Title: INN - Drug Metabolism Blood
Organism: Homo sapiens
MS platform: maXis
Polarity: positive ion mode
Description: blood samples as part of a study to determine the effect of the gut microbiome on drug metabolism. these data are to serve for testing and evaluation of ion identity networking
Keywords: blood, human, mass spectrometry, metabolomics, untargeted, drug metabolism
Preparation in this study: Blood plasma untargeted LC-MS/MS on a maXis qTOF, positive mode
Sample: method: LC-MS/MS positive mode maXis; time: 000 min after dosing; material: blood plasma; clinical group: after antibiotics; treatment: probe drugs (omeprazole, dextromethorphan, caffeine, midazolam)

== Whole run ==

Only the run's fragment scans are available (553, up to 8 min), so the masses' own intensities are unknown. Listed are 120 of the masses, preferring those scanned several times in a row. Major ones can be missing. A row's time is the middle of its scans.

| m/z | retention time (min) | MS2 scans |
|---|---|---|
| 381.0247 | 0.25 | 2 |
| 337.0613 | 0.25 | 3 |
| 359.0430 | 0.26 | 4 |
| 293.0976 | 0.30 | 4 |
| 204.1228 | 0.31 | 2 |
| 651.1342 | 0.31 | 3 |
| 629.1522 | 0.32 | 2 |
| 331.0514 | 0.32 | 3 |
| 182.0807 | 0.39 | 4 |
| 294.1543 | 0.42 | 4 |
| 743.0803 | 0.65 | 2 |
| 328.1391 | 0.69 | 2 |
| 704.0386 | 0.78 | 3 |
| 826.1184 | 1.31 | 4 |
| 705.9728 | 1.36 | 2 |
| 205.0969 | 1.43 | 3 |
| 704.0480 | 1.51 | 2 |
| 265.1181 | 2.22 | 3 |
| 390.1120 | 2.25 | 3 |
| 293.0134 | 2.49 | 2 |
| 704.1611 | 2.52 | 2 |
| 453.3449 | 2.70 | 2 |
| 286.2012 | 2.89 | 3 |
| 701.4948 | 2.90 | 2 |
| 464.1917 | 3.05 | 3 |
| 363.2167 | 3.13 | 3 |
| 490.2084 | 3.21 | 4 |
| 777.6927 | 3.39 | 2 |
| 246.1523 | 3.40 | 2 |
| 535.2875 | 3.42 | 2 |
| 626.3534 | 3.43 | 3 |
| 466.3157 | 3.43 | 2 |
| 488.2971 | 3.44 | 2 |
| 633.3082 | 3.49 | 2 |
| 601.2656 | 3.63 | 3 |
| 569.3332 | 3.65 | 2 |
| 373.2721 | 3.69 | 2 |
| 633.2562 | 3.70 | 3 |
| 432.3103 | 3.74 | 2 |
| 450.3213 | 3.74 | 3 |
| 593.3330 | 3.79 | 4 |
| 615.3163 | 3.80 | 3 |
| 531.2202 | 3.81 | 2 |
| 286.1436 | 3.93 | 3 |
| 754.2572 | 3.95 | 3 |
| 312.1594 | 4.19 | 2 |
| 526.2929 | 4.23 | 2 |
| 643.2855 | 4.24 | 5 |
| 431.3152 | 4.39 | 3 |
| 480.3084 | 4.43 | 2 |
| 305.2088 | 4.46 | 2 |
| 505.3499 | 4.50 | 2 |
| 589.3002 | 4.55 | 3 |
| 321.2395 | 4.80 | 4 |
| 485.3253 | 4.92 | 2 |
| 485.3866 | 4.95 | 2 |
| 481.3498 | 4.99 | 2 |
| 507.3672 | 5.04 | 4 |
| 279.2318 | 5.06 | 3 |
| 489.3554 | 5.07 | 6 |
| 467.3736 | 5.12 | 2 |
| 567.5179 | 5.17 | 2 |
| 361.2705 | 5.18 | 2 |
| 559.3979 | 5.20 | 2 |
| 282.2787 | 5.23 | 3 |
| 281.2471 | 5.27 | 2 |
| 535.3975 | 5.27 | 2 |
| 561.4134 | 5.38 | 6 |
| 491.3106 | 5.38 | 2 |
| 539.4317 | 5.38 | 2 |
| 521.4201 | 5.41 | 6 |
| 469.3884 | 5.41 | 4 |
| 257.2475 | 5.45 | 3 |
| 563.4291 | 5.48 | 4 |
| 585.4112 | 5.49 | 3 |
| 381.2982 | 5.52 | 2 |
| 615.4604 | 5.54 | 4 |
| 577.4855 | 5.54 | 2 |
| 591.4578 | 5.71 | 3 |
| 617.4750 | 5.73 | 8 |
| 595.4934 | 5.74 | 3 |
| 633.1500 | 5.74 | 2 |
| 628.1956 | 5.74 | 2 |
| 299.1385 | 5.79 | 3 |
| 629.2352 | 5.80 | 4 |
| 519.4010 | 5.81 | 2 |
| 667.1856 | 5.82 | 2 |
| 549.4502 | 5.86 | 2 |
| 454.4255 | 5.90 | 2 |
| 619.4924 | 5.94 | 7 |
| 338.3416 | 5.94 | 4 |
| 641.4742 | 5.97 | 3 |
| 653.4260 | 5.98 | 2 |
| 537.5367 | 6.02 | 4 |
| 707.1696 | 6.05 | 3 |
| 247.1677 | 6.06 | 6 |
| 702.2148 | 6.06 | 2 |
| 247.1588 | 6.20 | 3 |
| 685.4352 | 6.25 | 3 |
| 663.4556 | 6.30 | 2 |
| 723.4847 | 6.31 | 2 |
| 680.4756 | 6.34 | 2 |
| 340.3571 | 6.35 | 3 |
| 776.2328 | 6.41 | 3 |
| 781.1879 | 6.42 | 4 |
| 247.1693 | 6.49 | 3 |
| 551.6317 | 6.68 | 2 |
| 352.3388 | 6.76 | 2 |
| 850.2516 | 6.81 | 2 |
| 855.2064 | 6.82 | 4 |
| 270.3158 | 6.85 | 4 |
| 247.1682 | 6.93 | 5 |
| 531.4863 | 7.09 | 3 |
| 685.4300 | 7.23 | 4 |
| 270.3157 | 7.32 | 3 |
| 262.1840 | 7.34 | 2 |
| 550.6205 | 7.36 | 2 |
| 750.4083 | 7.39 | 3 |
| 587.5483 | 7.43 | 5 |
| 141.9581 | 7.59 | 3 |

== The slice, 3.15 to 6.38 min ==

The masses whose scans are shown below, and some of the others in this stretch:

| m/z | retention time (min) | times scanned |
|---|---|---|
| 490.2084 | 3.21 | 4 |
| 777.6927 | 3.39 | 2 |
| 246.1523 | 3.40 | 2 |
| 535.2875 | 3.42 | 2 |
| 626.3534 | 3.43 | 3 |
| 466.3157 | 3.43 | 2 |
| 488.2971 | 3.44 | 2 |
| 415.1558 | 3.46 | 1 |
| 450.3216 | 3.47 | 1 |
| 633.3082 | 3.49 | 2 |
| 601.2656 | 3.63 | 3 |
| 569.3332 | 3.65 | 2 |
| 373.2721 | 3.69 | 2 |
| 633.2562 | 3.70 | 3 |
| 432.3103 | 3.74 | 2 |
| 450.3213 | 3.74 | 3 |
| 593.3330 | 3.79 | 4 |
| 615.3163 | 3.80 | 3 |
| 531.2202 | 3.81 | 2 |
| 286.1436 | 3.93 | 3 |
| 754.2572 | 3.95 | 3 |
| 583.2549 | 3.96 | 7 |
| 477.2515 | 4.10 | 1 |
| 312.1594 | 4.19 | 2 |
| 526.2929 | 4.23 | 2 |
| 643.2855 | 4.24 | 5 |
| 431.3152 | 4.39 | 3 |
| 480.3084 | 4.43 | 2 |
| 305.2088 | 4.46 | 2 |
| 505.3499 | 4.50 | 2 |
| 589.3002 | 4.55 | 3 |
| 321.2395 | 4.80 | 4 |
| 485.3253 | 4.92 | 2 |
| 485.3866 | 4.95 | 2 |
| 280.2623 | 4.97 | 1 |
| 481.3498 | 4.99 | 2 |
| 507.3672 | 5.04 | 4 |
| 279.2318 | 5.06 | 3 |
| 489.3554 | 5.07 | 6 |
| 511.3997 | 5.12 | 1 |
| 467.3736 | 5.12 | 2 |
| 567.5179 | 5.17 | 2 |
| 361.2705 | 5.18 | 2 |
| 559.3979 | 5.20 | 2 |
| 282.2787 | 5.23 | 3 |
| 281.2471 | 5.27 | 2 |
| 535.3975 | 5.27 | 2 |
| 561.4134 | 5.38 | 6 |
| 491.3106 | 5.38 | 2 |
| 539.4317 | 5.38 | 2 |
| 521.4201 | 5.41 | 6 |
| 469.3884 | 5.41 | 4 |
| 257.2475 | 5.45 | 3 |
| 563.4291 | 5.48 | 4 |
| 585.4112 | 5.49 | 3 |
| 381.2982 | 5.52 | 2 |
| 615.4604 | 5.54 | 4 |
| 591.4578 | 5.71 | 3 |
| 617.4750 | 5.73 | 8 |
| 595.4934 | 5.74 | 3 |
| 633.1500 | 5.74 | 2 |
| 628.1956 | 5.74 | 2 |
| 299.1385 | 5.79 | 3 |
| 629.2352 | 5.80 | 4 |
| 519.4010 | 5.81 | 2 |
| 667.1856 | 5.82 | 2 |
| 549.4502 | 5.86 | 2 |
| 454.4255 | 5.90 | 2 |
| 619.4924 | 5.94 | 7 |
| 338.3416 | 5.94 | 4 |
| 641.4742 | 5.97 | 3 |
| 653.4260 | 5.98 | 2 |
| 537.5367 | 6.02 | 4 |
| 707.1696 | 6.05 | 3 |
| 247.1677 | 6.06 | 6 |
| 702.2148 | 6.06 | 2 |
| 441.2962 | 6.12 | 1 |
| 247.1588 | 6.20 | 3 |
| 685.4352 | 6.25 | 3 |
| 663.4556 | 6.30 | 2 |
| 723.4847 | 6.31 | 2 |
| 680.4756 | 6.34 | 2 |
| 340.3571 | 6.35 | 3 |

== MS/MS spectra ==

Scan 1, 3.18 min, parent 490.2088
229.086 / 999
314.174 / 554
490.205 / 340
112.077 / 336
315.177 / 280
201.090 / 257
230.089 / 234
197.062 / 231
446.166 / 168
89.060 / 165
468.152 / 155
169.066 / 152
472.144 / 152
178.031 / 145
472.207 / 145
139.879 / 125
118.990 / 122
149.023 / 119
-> Likely formula C25H31NO9 ([M+H]+, ion C25H32NO9+). (p = 0.81). Class: Organooxygen compounds. This scan alone may not settle the call.
Peaks: 89.060: C4H9O2+; 112.077: C6H10NO+; 149.023: C8H5O3+; 201.090: C13H13O2+; 229.086: C14H13O3+; 314.174: C19H24NO3+; 490.205: C25H32NO9+ precursor
Possible structures for C25H31NO9 [M+H]+ (probability): COc1cc(C=CC=CC=CC(=O)N2CCCCC2)ccc1OC1OC(C(=O)O)C(O)C(O)C1O (in silico), p=0.10; none of these, p=0.90

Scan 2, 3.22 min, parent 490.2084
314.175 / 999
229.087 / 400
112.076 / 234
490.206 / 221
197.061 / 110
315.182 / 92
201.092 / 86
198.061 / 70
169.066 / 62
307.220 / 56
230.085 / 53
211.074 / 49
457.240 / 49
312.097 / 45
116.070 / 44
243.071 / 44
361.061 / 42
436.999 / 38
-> Likely formula C25H31NO9 ([M+H]+, ion C25H32NO9+). (p = 0.84). Class: Organooxygen compounds.
Peaks: 112.076: C6H10NO+; 116.070: C5H10NO2+; 169.066: C12H9O+; 197.061: C13H9O2+; 198.061: C5H12NO7+; 201.092: C13H13O2+; 211.074: C14H11O2+; 229.087: C14H13O3+; 230.085: C6H16NO8+; 243.071: C7H15O9+; 314.175: C19H24NO3+; 490.206: C25H32NO9+ precursor
Possible structures for C25H31NO9 [M+H]+ (probability): COc1cc(C=CC=CC=CC(=O)N2CCCCC2)ccc1OC1OC(C(=O)O)C(O)C(O)C1O (in silico), p=0.12; none of these, p=0.88

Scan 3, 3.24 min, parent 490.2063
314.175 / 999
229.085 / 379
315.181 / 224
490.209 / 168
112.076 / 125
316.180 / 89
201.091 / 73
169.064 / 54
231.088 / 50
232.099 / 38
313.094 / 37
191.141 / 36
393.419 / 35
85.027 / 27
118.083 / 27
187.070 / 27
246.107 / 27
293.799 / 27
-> Likely formula C25H31NO9 ([M+H]+, ion C25H32NO9+). (p = 0.82).
Peaks: 112.076: C6H10NO+; 169.064: C12H9O+; 201.091: C13H13O2+; 229.085: C14H13O3+; 314.175: C19H24NO3+; 490.209: C25H32NO9+ precursor
Possible structures for C25H31NO9 [M+H]+ (probability): COc1cc(C=CC=CC=CC(=O)N2CCCCC2)ccc1OC1OC(C(=O)O)C(O)C(O)C1O (in silico), p=0.15; none of these, p=0.85

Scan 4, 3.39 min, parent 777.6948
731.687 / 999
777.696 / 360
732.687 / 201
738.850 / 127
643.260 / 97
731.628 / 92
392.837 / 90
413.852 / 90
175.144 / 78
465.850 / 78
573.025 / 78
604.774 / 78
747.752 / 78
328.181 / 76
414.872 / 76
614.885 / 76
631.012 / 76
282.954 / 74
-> Composition C47H94NaO6+; not identified further. This scan alone may not settle the call. (p = 0.90).
Peaks: 731.687: C46H92NaO4+; 777.696: C47H94NaO6+ precursor

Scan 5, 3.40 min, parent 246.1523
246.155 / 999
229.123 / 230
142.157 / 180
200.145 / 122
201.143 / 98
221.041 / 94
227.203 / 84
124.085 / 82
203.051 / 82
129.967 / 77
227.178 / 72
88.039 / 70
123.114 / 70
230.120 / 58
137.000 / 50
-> Losses from the precursor: NH3 to 229.123, CH2O2 to 200.145. Formula candidates: C12H24NO2S+, score 0.67. The first would be C12H23NO2S as [M+H]+. If C12H24NO2S+: assigned ions: 230.120 C11H20NO2S+, 229.123 C12H21O2S+, 200.145 C11H22NS+, 142.157 C9H20N+, 88.039 C3H6NO2+.

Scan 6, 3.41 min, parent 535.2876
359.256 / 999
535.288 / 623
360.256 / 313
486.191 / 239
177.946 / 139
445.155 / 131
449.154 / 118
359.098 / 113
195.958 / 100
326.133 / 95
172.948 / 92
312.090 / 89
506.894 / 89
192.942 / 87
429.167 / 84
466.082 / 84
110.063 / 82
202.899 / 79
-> Ion formula probably C27H44NaO9+. This scan alone may not settle the call.

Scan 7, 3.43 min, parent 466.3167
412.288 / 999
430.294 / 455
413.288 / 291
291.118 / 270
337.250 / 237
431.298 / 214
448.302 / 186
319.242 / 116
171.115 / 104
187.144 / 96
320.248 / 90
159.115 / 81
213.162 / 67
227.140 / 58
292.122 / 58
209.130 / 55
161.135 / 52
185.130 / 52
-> Formula C26H43NO6, ion [M+H]+. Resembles glycocholic acid (CC(CCC(=O)NCC(=O)O)C1CCC2C3C(O)CC4CC(O)CCC4(C)C3CC(O)C12C) but not peak for peak; possibly an isomer. Belongs to Lipids and lipid-like molecules / Steroids and steroid derivatives.
Peaks: 159.115: C12H15+; 171.115: C13H15+; 185.130: C14H17+; 209.130: C16H17+; 213.162: C16H21+; 227.140: C16H19O+; 319.242: C24H31+; 337.250: C24H33O+; 412.288: C26H38NO3+; 413.288: C23H41O6+; 430.294: C26H40NO4+; 448.302: C26H42NO5+

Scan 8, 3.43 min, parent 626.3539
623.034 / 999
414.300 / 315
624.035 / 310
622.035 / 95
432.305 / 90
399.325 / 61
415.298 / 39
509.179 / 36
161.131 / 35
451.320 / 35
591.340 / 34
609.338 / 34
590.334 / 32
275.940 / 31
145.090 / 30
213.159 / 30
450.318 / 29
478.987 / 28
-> Likely formula C32H51NO11 ([M+H]+, ion C32H52NO11+). Some main peaks are unassigned, so the spectrum may be mixed.

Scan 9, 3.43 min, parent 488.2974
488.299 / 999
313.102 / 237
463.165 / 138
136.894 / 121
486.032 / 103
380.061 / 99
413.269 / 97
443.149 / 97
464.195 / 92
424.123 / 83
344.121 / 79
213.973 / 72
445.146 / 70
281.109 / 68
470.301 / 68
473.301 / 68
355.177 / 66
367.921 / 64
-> Elutes with scan 7, and together they fit one molecule, C26H43NO6, as [M+H]+ there and [M+Na]+ here. The ion is then C26H43NNaO6+.

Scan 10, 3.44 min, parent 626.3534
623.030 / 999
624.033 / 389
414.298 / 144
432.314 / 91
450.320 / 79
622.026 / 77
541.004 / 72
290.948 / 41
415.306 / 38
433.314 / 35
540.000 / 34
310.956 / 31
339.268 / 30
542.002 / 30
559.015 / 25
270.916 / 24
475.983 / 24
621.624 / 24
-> Likely formula C32H51NO11 ([M+H]+, ion C32H52NO11+). Some main peaks are unassigned, so the spectrum may be mixed.

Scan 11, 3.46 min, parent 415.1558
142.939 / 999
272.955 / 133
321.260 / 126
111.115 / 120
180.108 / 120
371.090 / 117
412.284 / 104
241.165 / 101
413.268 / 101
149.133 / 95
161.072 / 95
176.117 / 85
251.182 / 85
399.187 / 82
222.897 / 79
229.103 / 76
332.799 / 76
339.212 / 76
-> By mass alone: 149.133 C11H17+, 111.115 C8H15+.

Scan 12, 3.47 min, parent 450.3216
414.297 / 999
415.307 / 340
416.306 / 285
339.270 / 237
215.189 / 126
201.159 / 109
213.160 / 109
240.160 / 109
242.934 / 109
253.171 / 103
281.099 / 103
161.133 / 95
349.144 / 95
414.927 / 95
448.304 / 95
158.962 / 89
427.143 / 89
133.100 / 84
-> Likely formula C26H43NO5 ([M+H]+, ion C26H44NO5+). (p = 0.90). Class: Steroids and steroid derivatives.
Peaks: 133.100: C10H13+; 161.133: C12H17+; 240.160: C13H22NO3+; 339.270: C24H35O+; 414.297: C26H40NO3+

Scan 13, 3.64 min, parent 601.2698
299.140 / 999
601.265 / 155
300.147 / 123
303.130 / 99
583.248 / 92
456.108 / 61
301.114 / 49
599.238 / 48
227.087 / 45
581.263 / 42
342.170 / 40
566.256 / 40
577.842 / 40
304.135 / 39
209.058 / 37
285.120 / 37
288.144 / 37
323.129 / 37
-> Ion formula probably C33H37N4O7+. This scan alone may not settle the call. (p = 0.69).
Peaks: 342.170: C20H24NO4+; 456.108: C26H18NO7+; 583.248: C33H35N4O6+; 601.265: C33H37N4O7+ precursor

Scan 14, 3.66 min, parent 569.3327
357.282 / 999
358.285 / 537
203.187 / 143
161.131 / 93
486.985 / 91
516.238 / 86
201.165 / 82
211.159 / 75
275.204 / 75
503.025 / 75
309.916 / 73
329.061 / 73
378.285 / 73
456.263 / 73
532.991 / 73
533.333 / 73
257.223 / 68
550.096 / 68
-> Likely formula C30H48O10 ([M+H]+, ion C30H49O10+). This scan alone may not settle the call. (p = 0.77).
Peaks: 161.131: C12H17+; 201.165: C15H21+; 357.282: C24H37O2+

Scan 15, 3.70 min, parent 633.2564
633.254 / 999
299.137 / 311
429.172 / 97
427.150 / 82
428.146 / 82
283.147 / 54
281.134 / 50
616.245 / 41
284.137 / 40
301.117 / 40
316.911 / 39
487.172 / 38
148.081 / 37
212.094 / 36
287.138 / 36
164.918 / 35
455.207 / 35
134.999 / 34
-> Ion formula probably C33H37N4O9+. This spectrum alone may not be enough to confirm it. (p = 0.55).
Peaks: 284.137: C16H18N3O2+; 287.138: C16H19N2O3+; 301.117: C16H17N2O4+; 633.254: C33H37N4O9+ precursor

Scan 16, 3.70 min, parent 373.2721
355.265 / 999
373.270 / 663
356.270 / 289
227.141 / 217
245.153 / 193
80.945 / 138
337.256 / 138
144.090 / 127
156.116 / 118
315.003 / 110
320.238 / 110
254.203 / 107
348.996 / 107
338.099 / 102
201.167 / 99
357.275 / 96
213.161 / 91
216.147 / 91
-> Likely formula C24H36O3 ([M+H]+, ion C24H37O3+). (p = 0.71).
Peaks: 213.161: C16H21+; 227.141: C16H19O+; 245.153: C16H21O2+; 355.265: C24H35O2+; 373.270: C24H37O3+ precursor

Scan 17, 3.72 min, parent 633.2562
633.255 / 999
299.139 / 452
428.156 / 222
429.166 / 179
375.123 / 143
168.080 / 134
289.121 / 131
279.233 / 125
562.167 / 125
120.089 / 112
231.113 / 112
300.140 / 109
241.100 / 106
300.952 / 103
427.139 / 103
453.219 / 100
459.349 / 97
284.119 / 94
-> Ion formula probably C33H37N4O9+. This spectrum alone may not be enough to confirm it. (p = 0.54).
Peaks: 168.080: C12H10N+; 231.113: C13H15N2O2+; 284.119: C19H14N3+; 375.123: C23H19O5+; 633.255: C33H37N4O9+ precursor

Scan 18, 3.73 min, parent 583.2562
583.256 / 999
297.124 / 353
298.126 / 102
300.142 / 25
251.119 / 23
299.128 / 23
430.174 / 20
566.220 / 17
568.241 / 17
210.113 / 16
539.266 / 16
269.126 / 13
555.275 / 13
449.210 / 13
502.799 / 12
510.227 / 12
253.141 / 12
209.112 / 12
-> Ion formula probably C33H35N4O6+. (p = 0.55).
Peaks: 210.113: C11H16NO3+; 251.119: C16H15N2O+; 300.142: C14H22NO6+; 539.266: C32H35N4O4+; 583.256: C33H35N4O6+ precursor

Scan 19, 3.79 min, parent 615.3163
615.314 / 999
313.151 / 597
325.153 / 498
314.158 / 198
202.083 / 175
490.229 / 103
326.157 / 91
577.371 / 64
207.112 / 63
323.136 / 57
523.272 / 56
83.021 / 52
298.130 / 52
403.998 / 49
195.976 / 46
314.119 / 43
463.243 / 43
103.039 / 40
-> Ion formula probably C33H44N4NaO6+. (p = 0.66).
Peaks: 103.039: C4H7O3+; 615.314: C33H44N4NaO6+ precursor
Possible structures for C33H44N4O6 [M+Na]+ (probability): Urobilinogen, CCC1=C(C)C(Cc2[nH]c(Cc3[nH]c(CC4NC(=O)C(C)=C4CC)c(C)c3CCC(=O)O)c(CCC(=O)O)c2C)NC1=O, p=0.34; none of these, p=0.66

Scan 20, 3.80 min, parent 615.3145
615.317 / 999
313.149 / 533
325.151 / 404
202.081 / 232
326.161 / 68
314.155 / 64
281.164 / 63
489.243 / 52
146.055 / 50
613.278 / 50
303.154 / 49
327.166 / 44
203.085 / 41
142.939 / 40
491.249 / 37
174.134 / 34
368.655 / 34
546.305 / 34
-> Ion formula probably C33H44N4NaO6+. (p = 0.56). Class: Tetrapyrroles and derivatives.
Possible structures for C33H44N4O6 [M+Na]+ (probability): Urobilinogen, CCC1=C(C)C(Cc2[nH]c(Cc3[nH]c(CC4NC(=O)C(C)=C4CC)c(C)c3CCC(=O)O)c(CCC(=O)O)c2C)NC1=O, p=0.46; none of these, p=0.54

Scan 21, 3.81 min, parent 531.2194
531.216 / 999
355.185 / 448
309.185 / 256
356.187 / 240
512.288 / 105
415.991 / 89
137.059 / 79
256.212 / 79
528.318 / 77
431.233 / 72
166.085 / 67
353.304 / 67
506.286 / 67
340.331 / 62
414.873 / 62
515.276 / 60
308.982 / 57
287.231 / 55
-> Composition C26H36NaO10+; not identified further. This scan alone may not settle the call. (p = 0.95).
Peaks: 137.059: C8H9O2+; 287.231: C18H32NaO+; 308.982: C10H6NaO10+; 309.185: C21H25O2+; 355.185: C20H28NaO4+; 531.216: C26H36NaO10+ precursor

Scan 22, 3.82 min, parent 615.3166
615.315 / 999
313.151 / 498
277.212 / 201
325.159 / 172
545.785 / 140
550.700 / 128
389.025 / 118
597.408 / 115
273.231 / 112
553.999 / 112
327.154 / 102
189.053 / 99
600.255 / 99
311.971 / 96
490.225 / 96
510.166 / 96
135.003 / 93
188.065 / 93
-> Ion formula probably C33H44N4NaO6+. This scan alone may not settle the call.

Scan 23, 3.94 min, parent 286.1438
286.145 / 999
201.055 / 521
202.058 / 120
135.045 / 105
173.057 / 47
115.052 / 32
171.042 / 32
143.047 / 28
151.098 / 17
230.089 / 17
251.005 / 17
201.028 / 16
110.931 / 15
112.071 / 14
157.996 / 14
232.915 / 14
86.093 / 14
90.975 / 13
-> Composition C17H20NO3+; not identified further. (p = 0.92). Class: Benzodioxoles. This scan alone may not settle the call.
Peaks: 115.052: C9H7+; 135.045: C8H7O2+; 143.047: C10H7O+; 171.042: C11H7O2+; 201.055: C12H9O3+; 286.145: C17H20NO3+ precursor

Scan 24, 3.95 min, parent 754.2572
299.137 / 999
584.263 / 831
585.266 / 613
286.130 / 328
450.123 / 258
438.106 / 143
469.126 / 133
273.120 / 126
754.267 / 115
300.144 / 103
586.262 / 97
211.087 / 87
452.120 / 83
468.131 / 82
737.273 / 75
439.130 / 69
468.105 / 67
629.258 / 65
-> Formula candidates: C34H44NO18+, score 0.25.

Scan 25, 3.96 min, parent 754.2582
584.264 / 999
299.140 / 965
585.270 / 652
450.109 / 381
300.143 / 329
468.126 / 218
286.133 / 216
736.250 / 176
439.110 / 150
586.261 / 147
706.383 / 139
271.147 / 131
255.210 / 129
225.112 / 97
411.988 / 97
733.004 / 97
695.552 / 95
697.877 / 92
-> Losses from the precursor: H2O to 736.250. Formula candidates: C34H44NO18+, score 0.53. If C34H44NO18+: fragments: 736.250 C34H42NO17+, 586.261 C31H40NO10+, 585.270 C32H41O10+, 468.126 C24H22NO9+, 450.109 C13H24NO16+, 299.140 C22H19O+, 271.147 C21H19+, 255.210 C19H27+, 225.112 C12H17O4+.

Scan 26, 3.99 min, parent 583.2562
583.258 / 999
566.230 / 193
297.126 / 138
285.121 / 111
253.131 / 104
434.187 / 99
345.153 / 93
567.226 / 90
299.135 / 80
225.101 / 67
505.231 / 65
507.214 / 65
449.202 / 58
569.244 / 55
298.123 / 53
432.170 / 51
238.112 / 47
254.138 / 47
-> Ion formula probably C33H35N4O6+. This scan alone may not settle the call. (p = 0.78).
Peaks: 225.101: C14H13N2O+; 254.138: C13H20NO4+; 297.126: C22H17O+; 298.123: C21H16NO+; 345.153: C17H21N4O4+; 432.170: C28H22N3O2+; 434.187: C28H24N3O2+; 449.202: C26H29N2O5+; 505.231: C29H33N2O6+; 566.230: C33H32N3O6+; 567.226: C32H31N4O6+; 569.244: C32H33N4O6+; 583.258: C33H35N4O6+ precursor

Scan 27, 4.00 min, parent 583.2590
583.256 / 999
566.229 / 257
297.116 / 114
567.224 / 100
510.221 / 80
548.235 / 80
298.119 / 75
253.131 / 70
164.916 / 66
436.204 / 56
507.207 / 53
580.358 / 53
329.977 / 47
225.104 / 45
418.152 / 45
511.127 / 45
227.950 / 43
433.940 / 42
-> Ion formula probably C33H35N4O6+. This scan alone may not settle the call. (p = 0.73).
Peaks: 225.104: C14H13N2O+; 418.152: C27H20N3O2+; 436.204: C28H26N3O2+; 507.207: C30H27N4O4+; 510.221: C32H32NO5+; 566.229: C33H32N3O6+; 567.224: C32H31N4O6+; 583.256: C33H35N4O6+ precursor

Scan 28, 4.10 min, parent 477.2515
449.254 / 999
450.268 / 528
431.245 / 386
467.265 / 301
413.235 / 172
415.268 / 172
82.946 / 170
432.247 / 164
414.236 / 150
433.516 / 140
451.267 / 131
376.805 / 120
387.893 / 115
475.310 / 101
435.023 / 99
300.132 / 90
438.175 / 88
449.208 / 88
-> Losses from the precursor: CO to 449.254, CH2O2 to 431.245, CH2O2 + H2O to 413.235.

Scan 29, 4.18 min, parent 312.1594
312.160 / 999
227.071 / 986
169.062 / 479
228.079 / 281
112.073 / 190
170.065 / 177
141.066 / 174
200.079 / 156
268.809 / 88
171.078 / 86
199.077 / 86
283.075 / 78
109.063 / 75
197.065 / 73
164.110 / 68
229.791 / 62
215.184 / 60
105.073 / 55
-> [M+H]+ of C19H21NO3; best candidate, uncertain: Piperettine, O=C(C=CC=CC=Cc1ccc2c(c1)OCO2)N1CCCCC1. This scan alone may not settle the call. (p = 0.62).
Peaks: 109.063: C7H9O+; 112.073: C6H10NO+; 171.078: C12H11O+; 199.077: C13H11O2+; 227.071: C14H11O3+; 228.079: C17H10N+; 312.160: C19H22NO3+ precursor
Possible structures for C19H21NO3 [M+H]+ (probability): Piperettine, O=C(C=CC=CC=Cc1ccc2c(c1)OCO2)N1CCCCC1, p=0.62; none of these, p=0.38

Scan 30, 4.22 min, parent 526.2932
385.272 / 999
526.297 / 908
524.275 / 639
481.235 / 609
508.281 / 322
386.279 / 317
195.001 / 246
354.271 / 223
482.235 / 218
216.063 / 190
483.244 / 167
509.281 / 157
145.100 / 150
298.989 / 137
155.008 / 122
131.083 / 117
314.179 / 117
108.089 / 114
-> Probably LPE 22:6, C27H44NO7P, as [M+H]+. (p = 0.74).
Peaks: 145.100: C11H13+; 385.272: C25H37O3+; 386.279: C21H41NO3P+; 481.235: C25H38O7P+; 483.244: C25H40O7P+; 508.281: C27H43NO6P+; 526.297: C27H45NO7P+ precursor

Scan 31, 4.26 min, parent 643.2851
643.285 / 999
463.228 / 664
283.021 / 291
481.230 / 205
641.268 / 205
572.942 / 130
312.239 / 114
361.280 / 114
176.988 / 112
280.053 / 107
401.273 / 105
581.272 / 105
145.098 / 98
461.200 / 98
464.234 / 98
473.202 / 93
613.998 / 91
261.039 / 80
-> Losses from the precursor: C6H10O5 to 481.230.

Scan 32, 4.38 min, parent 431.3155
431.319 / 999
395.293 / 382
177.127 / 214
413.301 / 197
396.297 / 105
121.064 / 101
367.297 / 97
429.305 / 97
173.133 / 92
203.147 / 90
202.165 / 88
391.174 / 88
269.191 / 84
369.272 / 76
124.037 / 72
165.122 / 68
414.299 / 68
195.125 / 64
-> Ion formula probably C27H43O4+.

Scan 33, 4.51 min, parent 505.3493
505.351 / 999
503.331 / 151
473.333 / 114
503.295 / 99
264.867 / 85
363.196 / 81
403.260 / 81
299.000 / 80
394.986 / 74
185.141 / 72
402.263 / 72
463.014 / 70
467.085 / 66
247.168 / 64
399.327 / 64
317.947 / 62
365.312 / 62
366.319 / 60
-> Ion formula probably C28H50NaO6+. This scan alone may not settle the call.

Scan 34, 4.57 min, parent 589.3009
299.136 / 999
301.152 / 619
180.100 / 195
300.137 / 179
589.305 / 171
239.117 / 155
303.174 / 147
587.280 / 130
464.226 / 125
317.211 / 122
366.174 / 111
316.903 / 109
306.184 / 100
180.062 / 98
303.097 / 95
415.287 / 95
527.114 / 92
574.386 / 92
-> Ion formula probably C33H41N4O6+. This spectrum alone may not be enough to confirm it. (p = 0.64).
Peaks: 180.100: C10H14NO2+; 239.117: C15H15N2O+; 303.174: C22H23O+; 306.184: C21H24NO+; 317.211: C20H29O3+; 464.226: C31H30NO3+; 589.305: C33H41N4O6+ precursor
Possible structures for C33H40N4O6 [M+H]+ (probability): CCC1=C(C)C(=Cc2[nH]c(Cc3[nH]c(C=C4NC(=O)C(C)=C4CC)c(C)c3CCC(=O)O)c(CCC(=O)O)c2C)NC1=O, p=0.20; CCC1=C(C)C(=O)N=C1Cc1[nH]c(Cc2[nH]c(CC3=NC(=O)C(C)=C3CC)c(C)c2CCC(=O)O)c(CCC(=O)O)c1C, p=0.05; none of these, p=0.75

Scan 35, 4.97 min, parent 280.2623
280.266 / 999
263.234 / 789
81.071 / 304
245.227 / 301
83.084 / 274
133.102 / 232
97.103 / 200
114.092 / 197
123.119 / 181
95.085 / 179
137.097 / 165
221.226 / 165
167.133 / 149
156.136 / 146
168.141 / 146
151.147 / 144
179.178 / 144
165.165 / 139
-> A weak lead: FA 18:2 amide, C18H33NO, [M+H]+. (p = 0.56).
Peaks: 81.071: C6H9+; 83.084: C6H11+; 95.085: C7H11+; 114.092: C6H12NO+; 133.102: C10H13+; 137.097: C9H13O+; 151.147: C11H19+; 156.136: C9H18NO+; 179.178: C13H23+; 221.226: C16H29+; 245.227: C18H29+; 263.234: C18H31O+

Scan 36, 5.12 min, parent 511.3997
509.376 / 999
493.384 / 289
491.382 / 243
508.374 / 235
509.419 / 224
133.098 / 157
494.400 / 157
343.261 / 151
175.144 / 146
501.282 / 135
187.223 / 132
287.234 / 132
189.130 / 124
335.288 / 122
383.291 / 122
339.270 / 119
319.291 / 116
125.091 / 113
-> Ion formula probably C30H55O6+. This ion alone may not settle the call. Some main peaks are unassigned, so the spectrum may be mixed.

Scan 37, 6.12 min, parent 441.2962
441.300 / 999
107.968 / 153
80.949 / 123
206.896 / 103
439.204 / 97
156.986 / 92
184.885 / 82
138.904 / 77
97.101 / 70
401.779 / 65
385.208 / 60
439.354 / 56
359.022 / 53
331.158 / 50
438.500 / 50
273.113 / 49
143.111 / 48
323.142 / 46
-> By mass alone: 97.101 C7H13+.

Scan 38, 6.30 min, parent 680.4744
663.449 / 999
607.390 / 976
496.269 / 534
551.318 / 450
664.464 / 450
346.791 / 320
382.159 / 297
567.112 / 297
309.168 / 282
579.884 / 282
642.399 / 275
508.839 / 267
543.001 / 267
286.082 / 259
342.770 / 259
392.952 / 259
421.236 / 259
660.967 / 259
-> Ion formula probably C42H67NO4P+. This scan alone may not settle the call. Some main peaks are unassigned, so the spectrum may be mixed.

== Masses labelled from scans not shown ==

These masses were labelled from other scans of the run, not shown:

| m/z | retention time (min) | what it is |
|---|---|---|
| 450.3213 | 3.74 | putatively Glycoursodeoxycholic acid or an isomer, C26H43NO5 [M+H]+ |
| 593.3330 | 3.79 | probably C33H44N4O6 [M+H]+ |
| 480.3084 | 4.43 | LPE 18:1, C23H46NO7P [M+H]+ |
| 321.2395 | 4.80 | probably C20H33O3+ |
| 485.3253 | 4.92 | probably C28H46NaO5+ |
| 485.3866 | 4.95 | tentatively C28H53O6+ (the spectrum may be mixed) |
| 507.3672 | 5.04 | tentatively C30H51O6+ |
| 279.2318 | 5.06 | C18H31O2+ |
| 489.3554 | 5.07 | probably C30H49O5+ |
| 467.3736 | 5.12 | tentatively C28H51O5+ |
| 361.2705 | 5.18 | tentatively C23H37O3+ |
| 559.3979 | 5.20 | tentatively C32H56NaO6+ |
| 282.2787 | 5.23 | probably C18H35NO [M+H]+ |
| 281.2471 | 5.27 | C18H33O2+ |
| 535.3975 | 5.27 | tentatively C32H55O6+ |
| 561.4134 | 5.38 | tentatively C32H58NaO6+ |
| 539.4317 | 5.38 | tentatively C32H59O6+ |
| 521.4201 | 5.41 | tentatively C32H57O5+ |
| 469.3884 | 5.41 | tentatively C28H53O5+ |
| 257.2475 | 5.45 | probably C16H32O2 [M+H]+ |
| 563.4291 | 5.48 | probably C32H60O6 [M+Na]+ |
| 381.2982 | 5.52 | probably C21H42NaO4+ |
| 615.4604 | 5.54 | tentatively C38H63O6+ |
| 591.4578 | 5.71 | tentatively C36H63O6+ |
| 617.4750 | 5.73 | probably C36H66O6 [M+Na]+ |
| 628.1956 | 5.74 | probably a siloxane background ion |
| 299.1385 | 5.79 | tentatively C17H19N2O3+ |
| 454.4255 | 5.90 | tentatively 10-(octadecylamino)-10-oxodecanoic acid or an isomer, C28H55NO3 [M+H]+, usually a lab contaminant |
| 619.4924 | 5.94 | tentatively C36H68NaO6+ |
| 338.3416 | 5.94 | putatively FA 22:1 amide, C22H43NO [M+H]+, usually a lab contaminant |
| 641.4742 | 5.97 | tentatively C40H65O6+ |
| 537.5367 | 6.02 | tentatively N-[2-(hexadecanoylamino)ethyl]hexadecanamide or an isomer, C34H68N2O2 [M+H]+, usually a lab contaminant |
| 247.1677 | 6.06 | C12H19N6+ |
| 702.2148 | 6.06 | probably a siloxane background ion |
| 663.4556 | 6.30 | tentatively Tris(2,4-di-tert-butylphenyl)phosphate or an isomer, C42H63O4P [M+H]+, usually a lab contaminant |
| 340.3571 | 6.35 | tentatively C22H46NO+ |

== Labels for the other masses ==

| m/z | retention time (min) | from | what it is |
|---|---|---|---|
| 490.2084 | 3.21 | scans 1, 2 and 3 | probably C25H31NO9 [M+H]+ |
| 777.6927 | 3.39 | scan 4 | probably C47H94NaO6+ |
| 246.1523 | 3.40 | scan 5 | no label |
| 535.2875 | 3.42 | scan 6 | tentatively C27H44NaO9+ |
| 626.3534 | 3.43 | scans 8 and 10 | probably C32H51NO11 [M+H]+ (the spectrum may be mixed) |
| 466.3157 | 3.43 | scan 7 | tentatively glycocholic acid or an isomer, C26H43NO6 [M+H]+ |
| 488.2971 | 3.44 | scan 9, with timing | probably [M+Na]+ of the molecule that gives 466.3157 (tentatively glycocholic acid or an isomer) |
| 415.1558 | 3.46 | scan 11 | no label |
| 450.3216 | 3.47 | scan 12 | probably C26H43NO5 [M+H]+ |
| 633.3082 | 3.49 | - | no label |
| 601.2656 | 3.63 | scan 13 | tentatively C33H37N4O7+ |
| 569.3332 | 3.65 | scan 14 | probably C30H48O10 [M+H]+ |
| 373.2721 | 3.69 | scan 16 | probably C24H36O3 [M+H]+ |
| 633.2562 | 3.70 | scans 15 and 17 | tentatively C33H37N4O9+ |
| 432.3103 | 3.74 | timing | probably [M+H-H2O]+ of the molecule that gives 450.3213 (putatively Glycoursodeoxycholic acid or an isomer) |
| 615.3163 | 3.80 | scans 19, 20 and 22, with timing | probably [M+Na]+ of the molecule that gives 593.3330 (C33H44N4O6) |
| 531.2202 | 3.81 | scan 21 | probably C26H36NaO10+ |
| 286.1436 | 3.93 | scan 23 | probably C17H20NO3+ |
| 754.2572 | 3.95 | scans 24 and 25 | no label |
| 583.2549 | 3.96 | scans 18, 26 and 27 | tentatively C33H35N4O6+ |
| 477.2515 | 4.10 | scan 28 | no label |
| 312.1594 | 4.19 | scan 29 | tentatively Piperettine, C19H21NO3 [M+H]+ |
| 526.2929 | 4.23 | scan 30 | likely LPE 22:6, C27H44NO7P [M+H]+ |
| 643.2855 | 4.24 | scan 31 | no label |
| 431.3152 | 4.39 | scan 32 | tentatively C27H43O4+ |
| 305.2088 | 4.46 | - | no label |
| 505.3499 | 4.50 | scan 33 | tentatively C28H50NaO6+ |
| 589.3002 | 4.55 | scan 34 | tentatively C33H41N4O6+ |
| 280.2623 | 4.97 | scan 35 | tentatively FA 18:2 amide, C18H33NO [M+H]+ |
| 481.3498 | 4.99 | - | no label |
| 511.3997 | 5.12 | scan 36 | tentatively C30H55O6+ (the spectrum may be mixed) |
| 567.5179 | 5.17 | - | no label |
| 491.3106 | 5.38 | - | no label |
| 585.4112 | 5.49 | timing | probably [M+2Na-H]+ of the molecule that gives 563.4291 (C32H60O6) |
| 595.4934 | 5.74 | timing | probably [M+H]+ of the molecule that gives 617.4750 (C36H66O6) |
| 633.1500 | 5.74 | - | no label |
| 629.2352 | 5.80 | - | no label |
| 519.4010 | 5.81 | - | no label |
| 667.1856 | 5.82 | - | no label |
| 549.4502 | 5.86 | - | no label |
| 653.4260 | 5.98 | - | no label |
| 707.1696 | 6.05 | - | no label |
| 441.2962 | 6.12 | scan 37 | no label |
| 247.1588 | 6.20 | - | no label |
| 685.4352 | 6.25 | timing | probably [M+Na]+ of the molecule that gives 663.4556 (tentatively Tris(2,4-di-tert-butylphenyl)phosphate or an isomer), usually a lab contaminant |
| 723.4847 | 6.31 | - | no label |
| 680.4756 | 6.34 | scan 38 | tentatively C42H67NO4P+ (the spectrum may be mixed) |

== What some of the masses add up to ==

- At 3.43 min, 2 masses probably come from one molecule, tentatively glycocholic acid or an isomer (C26H43NO6): 466.3157 [M+H]+ and 488.2971 [M+Na]+.
- At 3.74 min, 2 masses probably come from one molecule, putatively Glycoursodeoxycholic acid or an isomer (C26H43NO5): 450.3213 [M+H]+ and 432.3103 [M+H-H2O]+.
- At 3.79 min, 2 masses probably come from one molecule, C33H44N4O6: 593.3330 [M+H]+ and 615.3163 [M+Na]+.
- At 5.48 min, 2 masses probably come from one molecule, C32H60O6: 563.4291 [M+Na]+ and 585.4112 [M+2Na-H]+.
- At 5.73 min, 2 masses probably come from one molecule, C36H66O6: 617.4750 [M+Na]+ and 595.4934 [M+H]+.
- At 6.30 min, 2 masses probably come from one molecule, tentatively Tris(2,4-di-tert-butylphenyl)phosphate or an isomer (C42H63O4P), usually a lab contaminant: 663.4556 [M+H]+ and 685.4352 [M+Na]+.